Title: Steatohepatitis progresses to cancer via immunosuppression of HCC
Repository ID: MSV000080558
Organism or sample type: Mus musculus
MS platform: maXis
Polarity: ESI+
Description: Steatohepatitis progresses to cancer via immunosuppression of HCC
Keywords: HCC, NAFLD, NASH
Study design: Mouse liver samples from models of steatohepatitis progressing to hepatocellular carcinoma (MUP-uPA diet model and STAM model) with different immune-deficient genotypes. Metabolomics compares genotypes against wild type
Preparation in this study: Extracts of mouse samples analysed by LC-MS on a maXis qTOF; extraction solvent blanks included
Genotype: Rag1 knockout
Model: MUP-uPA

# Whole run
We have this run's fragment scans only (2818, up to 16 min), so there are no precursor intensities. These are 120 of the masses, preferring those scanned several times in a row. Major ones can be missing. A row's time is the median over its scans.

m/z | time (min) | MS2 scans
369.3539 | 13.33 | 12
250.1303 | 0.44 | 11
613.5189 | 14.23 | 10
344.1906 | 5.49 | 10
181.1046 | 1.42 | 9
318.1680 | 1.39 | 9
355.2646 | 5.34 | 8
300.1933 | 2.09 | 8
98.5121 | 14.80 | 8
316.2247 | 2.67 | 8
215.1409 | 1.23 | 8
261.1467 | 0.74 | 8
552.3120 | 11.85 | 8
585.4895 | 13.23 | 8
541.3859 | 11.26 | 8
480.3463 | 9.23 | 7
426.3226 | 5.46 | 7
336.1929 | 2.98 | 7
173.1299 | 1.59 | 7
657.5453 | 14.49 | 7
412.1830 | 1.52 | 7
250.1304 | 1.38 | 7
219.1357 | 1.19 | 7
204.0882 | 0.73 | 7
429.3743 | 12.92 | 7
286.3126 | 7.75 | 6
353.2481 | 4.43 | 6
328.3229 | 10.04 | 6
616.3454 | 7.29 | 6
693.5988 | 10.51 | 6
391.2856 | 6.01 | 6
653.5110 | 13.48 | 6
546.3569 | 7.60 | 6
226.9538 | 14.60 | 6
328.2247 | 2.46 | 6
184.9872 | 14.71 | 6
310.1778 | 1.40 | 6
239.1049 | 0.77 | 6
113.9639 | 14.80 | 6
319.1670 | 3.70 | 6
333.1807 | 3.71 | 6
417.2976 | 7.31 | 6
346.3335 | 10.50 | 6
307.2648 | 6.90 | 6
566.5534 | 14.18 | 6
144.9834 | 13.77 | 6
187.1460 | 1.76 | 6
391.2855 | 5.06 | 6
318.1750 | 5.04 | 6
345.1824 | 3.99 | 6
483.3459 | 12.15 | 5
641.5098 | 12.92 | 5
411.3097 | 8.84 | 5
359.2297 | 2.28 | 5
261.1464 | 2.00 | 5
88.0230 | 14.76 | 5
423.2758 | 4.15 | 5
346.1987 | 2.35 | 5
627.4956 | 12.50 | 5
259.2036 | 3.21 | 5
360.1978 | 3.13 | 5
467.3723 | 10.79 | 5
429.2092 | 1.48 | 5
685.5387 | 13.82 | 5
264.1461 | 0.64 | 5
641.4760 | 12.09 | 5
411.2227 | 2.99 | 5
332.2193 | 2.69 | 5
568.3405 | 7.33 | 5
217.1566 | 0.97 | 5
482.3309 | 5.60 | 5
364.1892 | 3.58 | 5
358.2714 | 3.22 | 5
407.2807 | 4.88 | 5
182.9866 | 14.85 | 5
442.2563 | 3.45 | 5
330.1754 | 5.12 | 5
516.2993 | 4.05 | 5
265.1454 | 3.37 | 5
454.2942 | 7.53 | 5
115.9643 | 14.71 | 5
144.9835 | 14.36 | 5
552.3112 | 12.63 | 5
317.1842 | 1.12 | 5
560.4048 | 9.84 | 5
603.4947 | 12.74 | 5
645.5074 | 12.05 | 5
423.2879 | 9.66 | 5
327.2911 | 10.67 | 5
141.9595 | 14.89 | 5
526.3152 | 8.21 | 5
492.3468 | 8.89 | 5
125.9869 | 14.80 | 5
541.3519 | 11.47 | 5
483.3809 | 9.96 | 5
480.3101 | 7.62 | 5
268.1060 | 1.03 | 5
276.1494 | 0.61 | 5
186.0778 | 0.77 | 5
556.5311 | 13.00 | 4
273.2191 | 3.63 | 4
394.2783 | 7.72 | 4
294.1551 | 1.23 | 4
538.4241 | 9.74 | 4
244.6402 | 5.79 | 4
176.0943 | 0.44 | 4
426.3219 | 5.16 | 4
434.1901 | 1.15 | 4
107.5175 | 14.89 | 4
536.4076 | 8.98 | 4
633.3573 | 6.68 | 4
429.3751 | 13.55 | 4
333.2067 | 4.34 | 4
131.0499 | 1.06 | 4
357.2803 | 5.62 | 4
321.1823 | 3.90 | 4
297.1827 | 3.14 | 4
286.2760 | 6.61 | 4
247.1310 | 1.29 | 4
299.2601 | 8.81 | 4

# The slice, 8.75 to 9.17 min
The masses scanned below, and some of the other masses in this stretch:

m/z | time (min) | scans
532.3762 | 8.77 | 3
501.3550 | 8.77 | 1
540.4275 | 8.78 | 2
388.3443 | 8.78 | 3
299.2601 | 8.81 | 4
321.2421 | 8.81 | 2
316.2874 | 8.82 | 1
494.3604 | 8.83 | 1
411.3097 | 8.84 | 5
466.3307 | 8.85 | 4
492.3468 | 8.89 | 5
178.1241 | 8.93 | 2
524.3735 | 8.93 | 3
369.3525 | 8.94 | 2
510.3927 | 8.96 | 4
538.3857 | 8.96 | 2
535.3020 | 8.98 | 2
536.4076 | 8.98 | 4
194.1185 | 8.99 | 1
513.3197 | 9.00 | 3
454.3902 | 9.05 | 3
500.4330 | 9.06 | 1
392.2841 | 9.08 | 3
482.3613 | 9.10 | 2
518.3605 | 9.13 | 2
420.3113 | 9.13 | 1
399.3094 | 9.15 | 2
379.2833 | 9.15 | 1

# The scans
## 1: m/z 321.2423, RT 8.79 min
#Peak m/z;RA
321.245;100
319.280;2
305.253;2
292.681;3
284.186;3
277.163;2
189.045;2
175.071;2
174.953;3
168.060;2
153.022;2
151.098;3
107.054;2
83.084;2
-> Tentative composition C20H33O3+. A better scan would help confirm this.

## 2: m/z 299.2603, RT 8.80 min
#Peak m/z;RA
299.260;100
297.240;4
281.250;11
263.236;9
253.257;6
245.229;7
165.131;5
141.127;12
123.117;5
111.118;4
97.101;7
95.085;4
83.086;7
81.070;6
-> The ion is C18H35O3+.
Peak assignments: 81.070 C6H9+; 83.086 C6H11+; 95.085 C7H11+; 97.101 C7H13+; 111.118 C8H15+; 123.117 C9H15+; 141.127 C9H17O+; 245.229 C18H29+ (3 H2O lost); 263.236 C18H31O+ (2 H2O lost); 281.250 C18H33O2+ (H2O lost); 299.260 precursor

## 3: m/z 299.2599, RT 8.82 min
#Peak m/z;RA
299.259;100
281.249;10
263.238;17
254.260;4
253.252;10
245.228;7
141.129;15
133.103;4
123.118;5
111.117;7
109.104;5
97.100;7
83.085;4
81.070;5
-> The ion is C18H35O3+.
Peak assignments: 81.070 C6H9+; 83.085 C6H11+; 111.117 C8H15+; 123.118 C9H15+; 133.103 C10H13+; 141.129 C9H17O+; 245.228 C18H29+ (3 H2O lost); 253.252 C17H33O+ (CH2O2 lost); 263.238 C18H31O+ (2 H2O lost); 281.249 C18H33O2+ (H2O lost); 299.259 precursor

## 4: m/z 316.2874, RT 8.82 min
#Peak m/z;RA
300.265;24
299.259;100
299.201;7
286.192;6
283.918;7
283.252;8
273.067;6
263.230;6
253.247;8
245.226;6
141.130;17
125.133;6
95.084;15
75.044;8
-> Tentative composition C18H38NO3+.
Chance of each structure for C18H34O3 [M+NH4]+: FA 18:1+1O, CCCCCCCCC1OC1CCCCCCCC(=O)O (0.36); 12-Oxooctadecanoic acid, CCCCCCC(=O)CCCCCCCCCCC(=O)O (0.09); 10-Oxooctadecanoic acid, CCCCCCCCC(=O)CCCCCCCCC(=O)O (0.05); none of these (0.50)
Peak assignments: 75.044 C3H7O2+; 125.133 C9H17+; 141.130 C9H17O+; 245.226 C18H29+; 299.259 C18H35O3+ (NH3 lost)

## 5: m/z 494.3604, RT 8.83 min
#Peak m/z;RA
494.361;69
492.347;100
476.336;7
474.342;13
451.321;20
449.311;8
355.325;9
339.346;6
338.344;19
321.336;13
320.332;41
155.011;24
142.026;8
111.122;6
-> Tentative composition C25H53NO6P+. A better scan would help confirm this.

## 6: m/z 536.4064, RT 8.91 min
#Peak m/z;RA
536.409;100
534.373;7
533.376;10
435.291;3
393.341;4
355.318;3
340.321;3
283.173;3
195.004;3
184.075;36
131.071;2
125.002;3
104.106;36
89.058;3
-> A weak lead: LPC O-20:1, C28H58NO6P, [M+H]+. A better scan would help confirm this.
Peak assignments: 104.106 C5H14NO+; 125.002 C2H6O4P+; 131.071 C6H11O3+; 195.004 C5H8O6P+; 340.321 C21H42NO2+; 393.341 C25H45O3+; 435.291 C22H44O6P+; 536.409 precursor

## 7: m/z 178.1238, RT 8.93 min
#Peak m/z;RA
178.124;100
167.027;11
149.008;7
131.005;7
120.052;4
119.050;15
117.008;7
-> The ion is C11H16NO+. A better scan would help confirm this.

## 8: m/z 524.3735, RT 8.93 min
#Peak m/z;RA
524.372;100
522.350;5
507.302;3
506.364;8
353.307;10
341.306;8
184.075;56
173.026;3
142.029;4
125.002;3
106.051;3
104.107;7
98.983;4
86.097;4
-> [M+H]+ of LPC 18:0, C26H54NO7P (rule-based lipid annotation). Branching and the place of the chain on the backbone are not determined.
Peak assignments: 86.097 C5H12N+; 104.107 C5H14NO+; 106.051 C3H8NO3+; 125.002 C2H6O4P+; 341.306 C21H41O3+; 353.307 C22H41O3+; 506.364 C26H53NO6P+ (H2O lost); 524.372 precursor

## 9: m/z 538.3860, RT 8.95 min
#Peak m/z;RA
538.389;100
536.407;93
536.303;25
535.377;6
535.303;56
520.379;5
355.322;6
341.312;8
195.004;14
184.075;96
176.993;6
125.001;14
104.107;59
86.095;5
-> Fragments are those of a lysophosphatidylcholine. Mass fits LPC 19:0, C27H56NO7P, as [M+H]+.
Peak assignments: 86.095 C5H12N+; 104.107 C5H14NO+; 125.001 C2H6O4P+; 355.322 C22H43O3+; 520.379 C27H55NO6P+ (H2O lost); 538.389 precursor

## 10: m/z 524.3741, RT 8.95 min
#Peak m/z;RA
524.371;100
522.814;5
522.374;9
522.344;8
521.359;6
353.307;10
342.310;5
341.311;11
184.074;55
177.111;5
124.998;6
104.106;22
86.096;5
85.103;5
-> Lipid: LPC 18:0 (C26H54NO7P, [M+H]+).
Peak assignments: 85.103 C6H13+; 86.096 C5H12N+; 104.106 C5H14NO+; 184.074 C5H15NO4P+; 353.307 C22H41O3+; 524.371 precursor

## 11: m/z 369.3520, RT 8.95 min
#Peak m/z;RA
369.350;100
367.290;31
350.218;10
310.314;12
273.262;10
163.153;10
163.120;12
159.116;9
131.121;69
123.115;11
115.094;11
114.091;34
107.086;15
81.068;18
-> The ion is C27H45+. A better scan would help confirm this. Some main peaks are unassigned, so the spectrum may be mixed.

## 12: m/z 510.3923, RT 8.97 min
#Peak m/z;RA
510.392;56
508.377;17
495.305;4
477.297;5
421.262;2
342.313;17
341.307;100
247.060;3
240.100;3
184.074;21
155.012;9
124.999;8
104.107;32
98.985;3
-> Ion C26H57NO6P+, likely [M+H]+ of C26H56NO6P; structure open. Class: Glycerophospholipids.
Peak assignments: 104.107 C5H14NO+; 124.999 C2H6O4P+; 184.074 C5H15NO4P+; 341.307 C21H41O3+; 510.392 precursor

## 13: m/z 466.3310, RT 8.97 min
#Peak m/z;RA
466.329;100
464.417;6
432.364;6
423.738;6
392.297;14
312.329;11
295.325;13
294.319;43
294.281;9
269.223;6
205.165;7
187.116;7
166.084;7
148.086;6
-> Tentative composition C23H49NO6P+.
Peak assignments: 294.281 C19H36NO+; 294.319 C20H40N+; 312.329 C20H42NO+; 392.297 C20H43NO4P+ (C3H6O2 lost); 466.329 precursor

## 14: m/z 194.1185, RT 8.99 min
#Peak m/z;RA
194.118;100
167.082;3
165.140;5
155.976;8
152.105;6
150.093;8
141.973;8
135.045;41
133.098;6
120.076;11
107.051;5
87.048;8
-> Ion C11H16NO2+, likely [M+H]+ of C11H15NO2; structure open.
Peak assignments: 107.051 C7H7O+ (C4H9NO lost); 135.045 C8H7O2+ (C3H9N lost); 150.093 C9H12NO+ (C2H4O lost); 194.118 precursor

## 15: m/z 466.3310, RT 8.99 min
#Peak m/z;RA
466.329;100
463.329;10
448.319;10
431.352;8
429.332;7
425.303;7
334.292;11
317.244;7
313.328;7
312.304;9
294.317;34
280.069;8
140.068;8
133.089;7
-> The ion is C23H49NO6P+. A better scan would help confirm this.

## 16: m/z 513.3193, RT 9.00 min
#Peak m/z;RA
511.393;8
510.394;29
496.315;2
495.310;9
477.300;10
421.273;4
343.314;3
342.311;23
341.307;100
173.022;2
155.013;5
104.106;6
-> Likely the lipid LPG 18:0 (C24H49O9P, [M+H]+).
Peak assignments: 341.307 C21H41O3+; 477.300 C24H46O7P+ (2 H2O lost); 495.310 C24H48O8P+ (H2O lost)

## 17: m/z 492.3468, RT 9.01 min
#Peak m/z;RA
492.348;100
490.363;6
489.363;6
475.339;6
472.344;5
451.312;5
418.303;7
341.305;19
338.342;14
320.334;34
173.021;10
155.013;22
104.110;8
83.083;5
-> Tentative composition C25H51NO6P+. A better scan would help confirm this.

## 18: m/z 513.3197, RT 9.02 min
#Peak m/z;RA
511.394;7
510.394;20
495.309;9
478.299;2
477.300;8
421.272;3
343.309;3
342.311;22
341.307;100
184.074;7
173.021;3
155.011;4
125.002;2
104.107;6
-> Likely the lipid LPG 18:0 (C24H49O9P, [M+H]+).
Peak assignments: 155.011 C3H8O5P+; 341.307 C21H41O3+; 477.300 C24H46O7P+ (2 H2O lost); 495.309 C24H48O8P+ (H2O lost)

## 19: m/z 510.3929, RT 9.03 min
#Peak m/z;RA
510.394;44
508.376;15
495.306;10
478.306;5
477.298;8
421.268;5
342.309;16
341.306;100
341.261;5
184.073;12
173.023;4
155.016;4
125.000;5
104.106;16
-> Ion C26H57NO6P+, likely [M+H]+ of C26H56NO6P; structure open. Class: Glycerophospholipids.
Peak assignments: 104.106 C5H14NO+; 125.000 C2H6O4P+; 184.073 C5H15NO4P+; 341.306 C21H41O3+; 510.394 precursor

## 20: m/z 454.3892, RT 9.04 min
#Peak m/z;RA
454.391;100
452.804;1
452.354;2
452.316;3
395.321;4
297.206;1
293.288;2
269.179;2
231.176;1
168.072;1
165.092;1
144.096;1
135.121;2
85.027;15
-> The ion is C27H52NO4+. A better scan would help confirm this.
Peak assignments: 85.027 C4H5O2+; 165.092 C10H13O2+; 231.176 C16H23O+; 293.288 C20H37O+; 297.206 C17H29O4+; 395.321 C24H43O4+ (C3H9N lost); 454.391 precursor

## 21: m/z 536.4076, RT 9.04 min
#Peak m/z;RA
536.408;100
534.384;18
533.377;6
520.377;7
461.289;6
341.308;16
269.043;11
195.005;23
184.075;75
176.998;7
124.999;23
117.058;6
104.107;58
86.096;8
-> Tentative composition C28H59NO6P+.
Peak assignments: 86.096 C5H12N+; 104.107 C5H14NO+; 124.999 C2H6O4P+; 195.005 C5H8O6P+; 341.308 C21H41O3+; 520.377 C27H55NO6P+ (CH4 lost); 536.408 precursor

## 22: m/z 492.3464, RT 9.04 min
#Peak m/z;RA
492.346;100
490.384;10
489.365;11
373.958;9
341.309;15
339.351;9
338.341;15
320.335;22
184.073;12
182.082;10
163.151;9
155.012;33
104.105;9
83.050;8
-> Tentative composition C25H51NO6P+. A better scan would help confirm this.
Peak assignments: 83.050 C5H7O+; 182.082 C9H12NO3+; 184.073 C5H15NO4P+; 320.335 C22H42N+; 338.341 C22H44NO+; 341.309 C21H41O3+; 492.346 precursor

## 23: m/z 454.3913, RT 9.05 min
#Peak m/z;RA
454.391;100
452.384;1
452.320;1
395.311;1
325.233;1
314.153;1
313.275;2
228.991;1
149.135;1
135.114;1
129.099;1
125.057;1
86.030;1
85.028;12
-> Tentative composition C27H52NO4+.
Peak assignments: 85.028 C4H5O2+; 313.275 C19H37O3+; 454.391 precursor

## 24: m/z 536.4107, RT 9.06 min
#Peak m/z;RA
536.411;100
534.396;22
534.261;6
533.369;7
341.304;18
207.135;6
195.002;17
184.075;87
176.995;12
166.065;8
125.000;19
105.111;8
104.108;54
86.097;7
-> A weak lead: LPC O-20:1, C28H58NO6P, [M+H]+.
Peak assignments: 86.097 C5H12N+; 104.108 C5H14NO+; 125.000 C2H6O4P+; 176.995 C5H6O5P+; 341.304 C21H41O3+; 536.411 precursor

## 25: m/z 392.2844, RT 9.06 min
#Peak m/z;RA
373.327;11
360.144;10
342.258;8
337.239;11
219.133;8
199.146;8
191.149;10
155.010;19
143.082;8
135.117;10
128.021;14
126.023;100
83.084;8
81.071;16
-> Tentatively Tau-C18:0, CCCCCCCCCCCCCCCCCC(=O)NCCS(=O)(=O)O or a related isomer (C20H41NO4S, [M+H]+). Class: Fatty Acyls.
Peak assignments: 81.071 C6H9+; 83.084 C6H11+; 126.023 C2H8NO3S+; 135.117 C10H15+; 191.149 C10H23OS+; 337.239 C17H37O4S+ (C3H5N lost)

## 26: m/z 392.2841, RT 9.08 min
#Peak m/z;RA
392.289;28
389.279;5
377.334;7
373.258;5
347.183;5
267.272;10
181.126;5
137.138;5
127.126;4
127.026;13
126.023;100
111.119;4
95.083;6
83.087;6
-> Tentatively Tau-C18:0, CCCCCCCCCCCCCCCCCC(=O)NCCS(=O)(=O)O or a related isomer (C20H41NO4S, [M+H]+).
Peak assignments: 83.087 C6H11+; 126.023 C2H8NO3S+; 267.272 C18H35O+; 392.289 precursor

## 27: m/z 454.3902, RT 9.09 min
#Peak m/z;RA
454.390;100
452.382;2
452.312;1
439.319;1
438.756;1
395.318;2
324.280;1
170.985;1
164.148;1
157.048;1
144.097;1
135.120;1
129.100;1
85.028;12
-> The ion is C27H52NO4+. Class: Fatty Acyls.
Peak assignments: 85.028 C4H5O2+; 395.318 C24H43O4+ (C3H9N lost); 454.390 precursor

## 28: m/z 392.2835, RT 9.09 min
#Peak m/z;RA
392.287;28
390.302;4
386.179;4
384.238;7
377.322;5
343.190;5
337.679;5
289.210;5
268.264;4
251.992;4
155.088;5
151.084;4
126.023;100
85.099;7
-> Tentatively Tau-C18:0, CCCCCCCCCCCCCCCCCC(=O)NCCS(=O)(=O)O or a related isomer (C20H41NO4S, [M+H]+). Class: Fatty Acyls.
Peak assignments: 126.023 C2H8NO3S+; 155.088 C9H15S+; 268.264 C17H34NO+; 392.287 precursor

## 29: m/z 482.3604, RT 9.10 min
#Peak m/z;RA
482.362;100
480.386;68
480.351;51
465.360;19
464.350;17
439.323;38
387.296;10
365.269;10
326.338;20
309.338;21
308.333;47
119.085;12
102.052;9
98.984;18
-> Neutral losses: H2O to 464.350.

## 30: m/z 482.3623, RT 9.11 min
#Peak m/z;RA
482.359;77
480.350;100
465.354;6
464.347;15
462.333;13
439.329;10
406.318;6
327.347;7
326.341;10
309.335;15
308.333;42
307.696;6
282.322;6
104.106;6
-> Tentative composition C24H53NO6P+. The call may need more than this one scan.

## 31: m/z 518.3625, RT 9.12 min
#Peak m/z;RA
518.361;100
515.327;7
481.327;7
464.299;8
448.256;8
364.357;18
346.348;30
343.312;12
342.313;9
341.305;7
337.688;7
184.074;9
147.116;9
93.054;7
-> By mass alone: 93.054 C3H9O3+.

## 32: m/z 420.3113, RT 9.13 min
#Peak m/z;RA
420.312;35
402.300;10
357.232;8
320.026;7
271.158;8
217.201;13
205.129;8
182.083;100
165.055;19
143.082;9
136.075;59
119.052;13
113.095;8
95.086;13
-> [M+H]+ of C25H41NO4; probably Tyr-C16:0, CCCCCCCCCCCCCCCC(=O)NC(Cc1ccc(O)cc1)C(=O)O or a near isomer. Class: Carboxylic acids and derivatives.
Chance of each structure for C25H41NO4 [M+H]+: Tyr-C16:0, CCCCCCCCCCCCCCCC(=O)NC(Cc1ccc(O)cc1)C(=O)O (0.38); none of these (0.62)
Peak assignments: 95.086 C7H11+; 113.095 C7H13O+; 136.075 C8H10NO+; 165.055 C9H9O3+; 182.083 C9H12NO3+; 402.300 C25H40NO3+ (H2O lost); 420.312 precursor

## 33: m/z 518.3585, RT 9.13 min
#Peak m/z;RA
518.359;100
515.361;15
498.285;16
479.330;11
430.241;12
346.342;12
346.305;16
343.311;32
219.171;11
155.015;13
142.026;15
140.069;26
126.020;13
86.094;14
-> Not annotated.

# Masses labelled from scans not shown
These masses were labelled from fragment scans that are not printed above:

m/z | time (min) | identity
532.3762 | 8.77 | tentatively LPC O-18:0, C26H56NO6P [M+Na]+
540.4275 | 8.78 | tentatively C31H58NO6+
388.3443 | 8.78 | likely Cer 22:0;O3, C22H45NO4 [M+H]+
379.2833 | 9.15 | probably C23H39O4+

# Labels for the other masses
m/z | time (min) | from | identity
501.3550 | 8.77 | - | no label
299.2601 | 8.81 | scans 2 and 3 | C18H35O3+
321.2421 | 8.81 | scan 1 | tentatively C20H33O3+
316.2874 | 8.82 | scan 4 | tentatively C18H38NO3+
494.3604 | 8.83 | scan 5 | tentatively C25H53NO6P+
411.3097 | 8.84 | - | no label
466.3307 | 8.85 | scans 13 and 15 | tentatively C23H49NO6P+
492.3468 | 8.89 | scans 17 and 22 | tentatively C25H51NO6P+
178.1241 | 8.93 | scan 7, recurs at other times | probably C11H16NO+ (perhaps background, or a peak's tail)
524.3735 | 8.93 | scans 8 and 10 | LPC 18:0, C26H54NO7P [M+H]+
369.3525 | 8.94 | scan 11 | probably C27H45+ (the spectrum may be mixed)
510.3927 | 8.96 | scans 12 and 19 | probably C26H56NO6P [M+H]+
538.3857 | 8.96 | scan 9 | LPC 19:0, C27H56NO7P [M+H]+
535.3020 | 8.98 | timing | probably [M+Na]+ of the molecule that gives 513.3197 (likely LPG 18:0)
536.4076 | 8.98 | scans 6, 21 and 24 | tentatively LPC O-20:1, C28H58NO6P [M+H]+
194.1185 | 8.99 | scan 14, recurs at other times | probably C11H15NO2 [M+H]+ (perhaps background, or a peak's tail)
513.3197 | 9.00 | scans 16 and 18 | likely LPG 18:0, C24H49O9P [M+H]+
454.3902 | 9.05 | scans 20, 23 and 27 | probably C27H52NO4+
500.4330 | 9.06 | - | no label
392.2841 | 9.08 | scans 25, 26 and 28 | tentatively Tau-C18:0 or an isomer, C20H41NO4S [M+H]+
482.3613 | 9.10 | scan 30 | tentatively C24H53NO6P+
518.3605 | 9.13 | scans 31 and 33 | no label
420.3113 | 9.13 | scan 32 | likely Tyr-C16:0 or an isomer, C25H41NO4 [M+H]+
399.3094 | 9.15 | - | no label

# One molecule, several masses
- At 9.00 min, 2 masses probably come from one molecule, likely LPG 18:0 (C24H49O9P): 513.3197 [M+H]+ and 535.3020 [M+Na]+.